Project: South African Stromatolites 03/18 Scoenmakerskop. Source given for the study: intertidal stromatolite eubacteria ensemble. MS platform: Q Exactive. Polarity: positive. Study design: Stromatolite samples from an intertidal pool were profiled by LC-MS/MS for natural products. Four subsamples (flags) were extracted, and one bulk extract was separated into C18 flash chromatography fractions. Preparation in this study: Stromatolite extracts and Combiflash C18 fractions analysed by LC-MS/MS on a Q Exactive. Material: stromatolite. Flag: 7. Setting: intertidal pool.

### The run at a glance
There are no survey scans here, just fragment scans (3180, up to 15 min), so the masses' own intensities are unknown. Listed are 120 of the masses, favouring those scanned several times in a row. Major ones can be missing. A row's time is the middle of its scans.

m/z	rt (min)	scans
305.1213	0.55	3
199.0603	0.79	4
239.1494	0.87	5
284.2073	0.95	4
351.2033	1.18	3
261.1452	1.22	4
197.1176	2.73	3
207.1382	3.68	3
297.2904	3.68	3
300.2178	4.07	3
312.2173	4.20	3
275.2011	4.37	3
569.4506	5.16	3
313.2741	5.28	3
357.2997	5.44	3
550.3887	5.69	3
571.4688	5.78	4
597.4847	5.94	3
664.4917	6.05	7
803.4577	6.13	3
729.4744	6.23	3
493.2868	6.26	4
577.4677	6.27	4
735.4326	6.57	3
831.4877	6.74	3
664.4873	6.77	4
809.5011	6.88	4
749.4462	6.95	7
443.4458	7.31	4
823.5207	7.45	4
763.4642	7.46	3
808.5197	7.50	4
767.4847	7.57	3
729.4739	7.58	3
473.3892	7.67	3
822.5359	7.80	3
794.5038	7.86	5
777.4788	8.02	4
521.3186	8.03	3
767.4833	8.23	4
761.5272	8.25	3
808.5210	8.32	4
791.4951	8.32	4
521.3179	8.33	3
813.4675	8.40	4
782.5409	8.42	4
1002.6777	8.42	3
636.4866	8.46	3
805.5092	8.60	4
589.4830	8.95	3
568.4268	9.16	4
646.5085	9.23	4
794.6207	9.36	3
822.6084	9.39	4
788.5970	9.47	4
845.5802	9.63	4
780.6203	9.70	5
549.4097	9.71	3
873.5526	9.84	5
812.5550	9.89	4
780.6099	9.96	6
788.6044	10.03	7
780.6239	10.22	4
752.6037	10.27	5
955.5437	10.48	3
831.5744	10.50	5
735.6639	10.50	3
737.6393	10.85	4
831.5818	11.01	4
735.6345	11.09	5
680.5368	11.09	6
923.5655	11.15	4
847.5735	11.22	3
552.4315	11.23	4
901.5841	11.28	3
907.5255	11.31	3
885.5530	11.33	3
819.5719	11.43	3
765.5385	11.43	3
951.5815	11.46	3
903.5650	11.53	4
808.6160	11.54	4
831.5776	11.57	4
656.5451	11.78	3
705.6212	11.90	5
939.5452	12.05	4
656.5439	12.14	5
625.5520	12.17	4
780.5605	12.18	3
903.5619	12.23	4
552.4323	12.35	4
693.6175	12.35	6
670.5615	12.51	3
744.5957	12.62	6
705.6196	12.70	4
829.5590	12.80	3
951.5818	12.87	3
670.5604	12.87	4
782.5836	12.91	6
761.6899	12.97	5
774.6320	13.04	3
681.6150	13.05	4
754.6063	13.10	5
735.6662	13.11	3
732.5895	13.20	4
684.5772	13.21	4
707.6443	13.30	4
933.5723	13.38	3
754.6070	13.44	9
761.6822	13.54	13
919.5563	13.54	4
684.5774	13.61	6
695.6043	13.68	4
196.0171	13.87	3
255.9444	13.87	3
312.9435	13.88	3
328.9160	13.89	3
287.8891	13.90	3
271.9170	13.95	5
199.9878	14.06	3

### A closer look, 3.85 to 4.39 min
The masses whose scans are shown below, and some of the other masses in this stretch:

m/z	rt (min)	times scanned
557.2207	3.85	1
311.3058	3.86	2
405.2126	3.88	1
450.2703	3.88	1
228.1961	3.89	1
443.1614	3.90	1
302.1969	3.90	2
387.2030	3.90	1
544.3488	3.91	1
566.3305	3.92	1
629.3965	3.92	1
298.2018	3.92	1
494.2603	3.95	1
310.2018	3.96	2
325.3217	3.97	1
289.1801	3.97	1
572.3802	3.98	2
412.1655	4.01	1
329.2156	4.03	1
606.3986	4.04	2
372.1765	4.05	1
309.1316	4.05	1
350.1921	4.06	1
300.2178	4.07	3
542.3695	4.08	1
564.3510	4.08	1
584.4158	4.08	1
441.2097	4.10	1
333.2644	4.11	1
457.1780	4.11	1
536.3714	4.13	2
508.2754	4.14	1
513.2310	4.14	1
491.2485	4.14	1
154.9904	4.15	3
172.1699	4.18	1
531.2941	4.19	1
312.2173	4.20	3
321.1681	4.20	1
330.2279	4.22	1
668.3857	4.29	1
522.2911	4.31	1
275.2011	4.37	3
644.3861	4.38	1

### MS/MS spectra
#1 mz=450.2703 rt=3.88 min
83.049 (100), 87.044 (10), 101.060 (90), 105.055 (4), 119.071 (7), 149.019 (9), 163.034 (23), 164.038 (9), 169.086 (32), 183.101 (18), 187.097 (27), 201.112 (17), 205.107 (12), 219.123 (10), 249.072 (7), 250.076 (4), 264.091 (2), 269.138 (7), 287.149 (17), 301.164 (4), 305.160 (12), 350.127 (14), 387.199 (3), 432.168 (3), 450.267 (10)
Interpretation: Ion C21H40NO9+, likely [M+NH4]+ of C21H36O9; structure open.
Assigned peaks:
- 83.049 C5H7O+
- 87.044 C4H7O2+
- 101.060 C5H9O2+
- 119.071 C5H11O3+
- 169.086 C9H13O3+
- 183.101 C10H15O3+
- 187.097 C9H15O4+
- 201.112 C10H17O4+
- 205.107 C9H17O5+
- 219.123 C10H19O5+
- 287.149 C14H23O6+ (C7H17NO3 lost)
- 301.164 C15H25O6+ (C6H15NO3 lost)
- 305.160 C14H25O7+ (C7H15NO2 lost)
- 450.267 C21H40NO9+ precursor

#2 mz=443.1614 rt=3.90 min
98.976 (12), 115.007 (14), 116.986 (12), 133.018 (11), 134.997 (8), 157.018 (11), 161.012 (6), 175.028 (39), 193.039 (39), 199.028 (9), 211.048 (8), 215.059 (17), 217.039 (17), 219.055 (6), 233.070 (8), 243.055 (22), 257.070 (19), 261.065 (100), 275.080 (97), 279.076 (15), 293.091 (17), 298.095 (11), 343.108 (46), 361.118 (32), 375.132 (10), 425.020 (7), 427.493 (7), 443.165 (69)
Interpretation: Formula candidates: C23H24FN2O6+, score 0.13.

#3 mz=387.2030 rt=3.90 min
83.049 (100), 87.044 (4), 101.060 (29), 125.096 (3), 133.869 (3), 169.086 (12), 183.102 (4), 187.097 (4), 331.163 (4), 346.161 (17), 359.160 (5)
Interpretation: Best ion formula, uncertain: C19H31O8+. Another ion of the same compound would help confirm this.
Assigned peaks:
- 83.049 C5H7O+
- 87.044 C4H7O2+
- 101.060 C5H9O2+
- 169.086 C9H13O3+
- 187.097 C9H15O4+
- 346.161 C16H26O8+•

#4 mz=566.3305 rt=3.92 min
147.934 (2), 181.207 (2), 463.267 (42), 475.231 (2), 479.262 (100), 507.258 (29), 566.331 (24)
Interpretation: Precursor loses C3H9N to 507.258. Formula candidates: C34H48NO4S+, score 0.25.

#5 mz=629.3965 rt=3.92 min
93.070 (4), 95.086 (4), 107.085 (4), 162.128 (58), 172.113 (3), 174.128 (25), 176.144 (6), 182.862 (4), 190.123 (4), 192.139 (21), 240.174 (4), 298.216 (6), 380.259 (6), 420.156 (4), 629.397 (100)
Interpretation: Fragments with one fitting formula: 174.128 C12H16N+, 172.113 C12H14N+, 162.128 C11H16N+, 107.085 C8H11+, 95.086 C7H11+, 93.070 C7H9+. Formula candidates: C39H53N2O5+, score 0.10.

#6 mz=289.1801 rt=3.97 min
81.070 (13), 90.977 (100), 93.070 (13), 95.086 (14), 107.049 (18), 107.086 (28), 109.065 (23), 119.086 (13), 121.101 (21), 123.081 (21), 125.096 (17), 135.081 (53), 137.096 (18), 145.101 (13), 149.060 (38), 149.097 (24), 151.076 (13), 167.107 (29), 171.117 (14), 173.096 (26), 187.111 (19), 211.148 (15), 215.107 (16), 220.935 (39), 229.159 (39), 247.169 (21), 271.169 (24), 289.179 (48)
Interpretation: Ion C18H25O3+, likely [M+H]+ of C18H24O3; structure open.
Assigned peaks:
- 81.070 C6H9+
- 93.070 C7H9+ (C11H16O3 lost)
- 95.086 C7H11+ (C11H14O3 lost)
- 107.049 C7H7O+ (C11H18O2 lost)
- 107.086 C8H11+ (C10H14O3 lost)
- 109.065 C7H9O+ (C11H16O2 lost)
- 119.086 C9H11+ (C9H14O3 lost)
- 121.101 C9H13+ (C9H12O3 lost)
- 123.081 C8H11O+ (C10H14O2 lost)
- 125.096 C8H13O+ (C10H12O2 lost)
- 135.081 C9H11O+ (C9H14O2 lost)
- 137.096 C9H13O+ (C9H12O2 lost)
- 145.101 C11H13+ (C7H12O3 lost)
- 149.060 C9H9O2+ (C9H16O lost)
- 149.097 C10H13O+ (C8H12O2 lost)
- 151.076 C9H11O2+ (C9H14O lost)
- 167.107 C10H15O2+ (C8H10O lost)
- 171.117 C13H15+ (C5H10O3 lost)
- 173.096 C12H13O+ (C6H12O2 lost)
- 187.111 C13H15O+ (C5H10O2 lost)
- 211.148 C16H19+ (C2H6O3 lost)
- 215.107 C14H15O2+ (C4H10O lost)
- 229.159 C16H21O+ (C2H4O2 lost)
- 247.169 C16H23O2+ (C2H2O lost)
- 271.169 C18H23O2+ (H2O lost)
- 289.179 C18H25O3+ precursor

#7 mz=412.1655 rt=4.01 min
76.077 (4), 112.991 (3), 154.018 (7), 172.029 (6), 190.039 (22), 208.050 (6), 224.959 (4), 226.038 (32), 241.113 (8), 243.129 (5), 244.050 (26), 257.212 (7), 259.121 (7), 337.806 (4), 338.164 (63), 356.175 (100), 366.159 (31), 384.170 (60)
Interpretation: Precursor loses CO to 384.170, CH2O2 to 366.159, C2H2O3 to 338.164. Formula candidates: C16H32NO7P2+, score 0.11.

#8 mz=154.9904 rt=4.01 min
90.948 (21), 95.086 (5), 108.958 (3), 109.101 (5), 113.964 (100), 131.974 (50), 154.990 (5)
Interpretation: Probably not a sample metabolite as such: iron adduct ion, FeC4H7N2O+.

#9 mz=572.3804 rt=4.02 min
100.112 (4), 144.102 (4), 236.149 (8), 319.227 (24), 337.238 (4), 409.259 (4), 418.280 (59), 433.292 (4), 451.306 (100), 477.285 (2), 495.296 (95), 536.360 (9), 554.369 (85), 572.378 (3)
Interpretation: Precursor loses H2O to 554.369. Formula candidates: C30H54NO9+, score 0.90. If right, neutral C30H53NO9, [M+H]+. If C30H54NO9+: fragments: 554.369 C30H52NO8+, 536.360 C30H50NO7+, 495.296 C27H43O8+, 451.306 C26H43O6+, 418.280 C21H40NO7+, 337.238 C20H33O4+, 319.227 C20H31O3+, 236.149 C10H22NO5+.

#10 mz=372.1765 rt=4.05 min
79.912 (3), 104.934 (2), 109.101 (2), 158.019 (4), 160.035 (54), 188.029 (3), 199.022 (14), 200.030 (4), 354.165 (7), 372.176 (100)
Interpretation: Precursor loses H2O to 354.165. Formula candidates: C19H31ClNO2S+, score 0.23.

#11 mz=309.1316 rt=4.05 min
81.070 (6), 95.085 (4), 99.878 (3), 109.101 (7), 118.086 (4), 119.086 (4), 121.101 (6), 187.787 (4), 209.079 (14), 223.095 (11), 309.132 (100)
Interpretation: Best ion formula, uncertain: C14H22NaO6+.
Assigned peaks:
- 81.070 C6H9+
- 95.085 C7H11+
- 109.101 C8H13+
- 119.086 C9H11+ (C5H11NaO6 lost)
- 121.101 C9H13+ (C5H9NaO6 lost)
- 209.079 C9H14NaO4+ (C5H8O2 lost)
- 223.095 C10H16NaO4+ (C4H6O2 lost)
- 309.132 C14H22NaO6+ precursor

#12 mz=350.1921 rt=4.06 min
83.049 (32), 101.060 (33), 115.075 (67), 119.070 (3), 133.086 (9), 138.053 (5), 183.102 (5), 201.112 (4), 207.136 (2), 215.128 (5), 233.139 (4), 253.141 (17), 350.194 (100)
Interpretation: Formula candidates: C14H28N3O7+, score 0.72. If C14H28N3O7+: assigned ions: 233.139 C11H21O5+, 215.128 C11H19O4+, 201.112 C10H17O4+, 183.102 C10H15O3+, 133.086 C6H13O3+, 119.070 C5H11O3+, 115.075 C6H11O2+, 101.060 C5H9O2+, 83.049 C5H7O+.

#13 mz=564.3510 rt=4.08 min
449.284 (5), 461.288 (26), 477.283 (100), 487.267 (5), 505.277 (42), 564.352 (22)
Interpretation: Precursor loses C3H9N to 505.277. Formula candidates: C35H50NO3S+, score 0.11.

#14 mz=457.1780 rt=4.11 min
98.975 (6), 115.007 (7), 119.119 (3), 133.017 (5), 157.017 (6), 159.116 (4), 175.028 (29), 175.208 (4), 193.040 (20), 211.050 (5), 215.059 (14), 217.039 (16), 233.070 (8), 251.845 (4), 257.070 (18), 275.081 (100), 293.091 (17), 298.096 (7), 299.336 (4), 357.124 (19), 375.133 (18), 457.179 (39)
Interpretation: Formula candidates: C24H26FN2O6+, score 0.09.

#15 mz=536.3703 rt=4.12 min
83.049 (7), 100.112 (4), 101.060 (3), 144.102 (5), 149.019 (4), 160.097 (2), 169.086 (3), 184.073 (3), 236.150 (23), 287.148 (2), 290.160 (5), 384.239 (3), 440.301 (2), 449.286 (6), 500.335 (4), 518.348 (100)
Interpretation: Best ion formula, uncertain: C27H55NO7P+. Much of the strong signal is not assigned to this ion.

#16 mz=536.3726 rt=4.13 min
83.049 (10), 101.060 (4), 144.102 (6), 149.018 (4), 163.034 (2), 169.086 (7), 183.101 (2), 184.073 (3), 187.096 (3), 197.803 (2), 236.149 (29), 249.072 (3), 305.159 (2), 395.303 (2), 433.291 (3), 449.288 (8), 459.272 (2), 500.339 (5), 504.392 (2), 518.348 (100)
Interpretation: Best ion formula, uncertain: C27H55NO7P+. Much of the strong signal is not assigned to this ion.

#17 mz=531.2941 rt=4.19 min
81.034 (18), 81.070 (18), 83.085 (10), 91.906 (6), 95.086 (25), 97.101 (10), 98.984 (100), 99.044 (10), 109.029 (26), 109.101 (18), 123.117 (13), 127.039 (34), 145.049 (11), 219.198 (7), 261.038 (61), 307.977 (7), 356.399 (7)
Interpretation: Fragments with one fitting formula: 123.117 C9H15+, 109.101 C8H13+, 109.029 C6H5O2+, 99.044 C5H7O2+, 97.101 C7H13+, 95.086 C7H11+, 83.085 C6H11+, 81.070 C6H9+, 81.034 C5H5O+. Formula candidates: C23H48O11P+, score 0.47; C28H44NaO8+, score 0.16.

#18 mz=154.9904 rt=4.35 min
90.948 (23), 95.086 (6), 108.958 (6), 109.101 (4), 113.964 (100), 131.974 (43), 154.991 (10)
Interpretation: Probably not a sample metabolite as such: iron adduct ion, FeC4H7N2O+.

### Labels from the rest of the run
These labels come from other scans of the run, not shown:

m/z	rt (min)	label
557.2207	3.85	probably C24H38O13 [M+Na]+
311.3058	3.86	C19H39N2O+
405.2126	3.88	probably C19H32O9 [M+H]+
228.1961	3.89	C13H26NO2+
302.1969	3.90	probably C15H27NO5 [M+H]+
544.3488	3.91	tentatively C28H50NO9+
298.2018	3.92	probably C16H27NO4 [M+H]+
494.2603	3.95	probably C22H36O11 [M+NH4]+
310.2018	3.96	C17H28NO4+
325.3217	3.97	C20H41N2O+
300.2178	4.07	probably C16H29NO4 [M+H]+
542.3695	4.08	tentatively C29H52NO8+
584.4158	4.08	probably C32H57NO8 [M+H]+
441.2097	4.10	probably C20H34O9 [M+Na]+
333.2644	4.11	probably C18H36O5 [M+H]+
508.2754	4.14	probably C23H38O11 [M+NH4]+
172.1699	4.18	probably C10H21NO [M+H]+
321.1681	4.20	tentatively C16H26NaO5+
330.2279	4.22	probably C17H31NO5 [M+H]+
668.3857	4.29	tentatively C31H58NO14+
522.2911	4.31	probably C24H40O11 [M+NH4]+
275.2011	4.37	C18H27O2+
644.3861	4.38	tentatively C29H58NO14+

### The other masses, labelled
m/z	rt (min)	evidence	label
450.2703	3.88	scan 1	probably C21H36O9 [M+NH4]+
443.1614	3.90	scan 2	unassigned
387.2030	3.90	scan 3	tentatively C19H31O8+
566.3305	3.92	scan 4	unassigned
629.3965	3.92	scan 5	unassigned
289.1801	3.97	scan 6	probably C18H24O3 [M+H]+
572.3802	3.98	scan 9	unassigned
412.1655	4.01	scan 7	unassigned
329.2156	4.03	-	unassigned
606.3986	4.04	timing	probably [M+Na]+ of the molecule that gives 584.4158 (C32H57NO8)
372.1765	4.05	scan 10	unassigned
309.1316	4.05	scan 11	tentatively C14H22NaO6+
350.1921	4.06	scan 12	unassigned
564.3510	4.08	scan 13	unassigned
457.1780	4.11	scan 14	unassigned
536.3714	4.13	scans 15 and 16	tentatively C27H55NO7P+ (the spectrum may be mixed)
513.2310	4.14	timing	probably [M+Na]+ of the molecule that gives 508.2754 (C23H38O11)
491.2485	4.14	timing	probably [M+H]+ of the molecule that gives 508.2754 (C23H38O11)
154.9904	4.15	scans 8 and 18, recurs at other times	probably an iron adduct ion (perhaps background, or a peak's tail)
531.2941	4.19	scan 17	unassigned
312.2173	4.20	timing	probably [M+H-H2O]+ of the molecule that gives 330.2279 (C17H31NO5)

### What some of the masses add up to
- At 4.08 min, 2 masses probably come from one molecule, C32H57NO8: 584.4158 [M+H]+ and 606.3986 [M+Na]+.
- At 4.14 min, 3 masses probably come from one molecule, C23H38O11: 508.2754 [M+NH4]+, 491.2485 [M+H]+ and 513.2310 [M+Na]+.
- At 4.22 min, 2 masses probably come from one molecule, C17H31NO5: 330.2279 [M+H]+ and 312.2173 [M+H-H2O]+.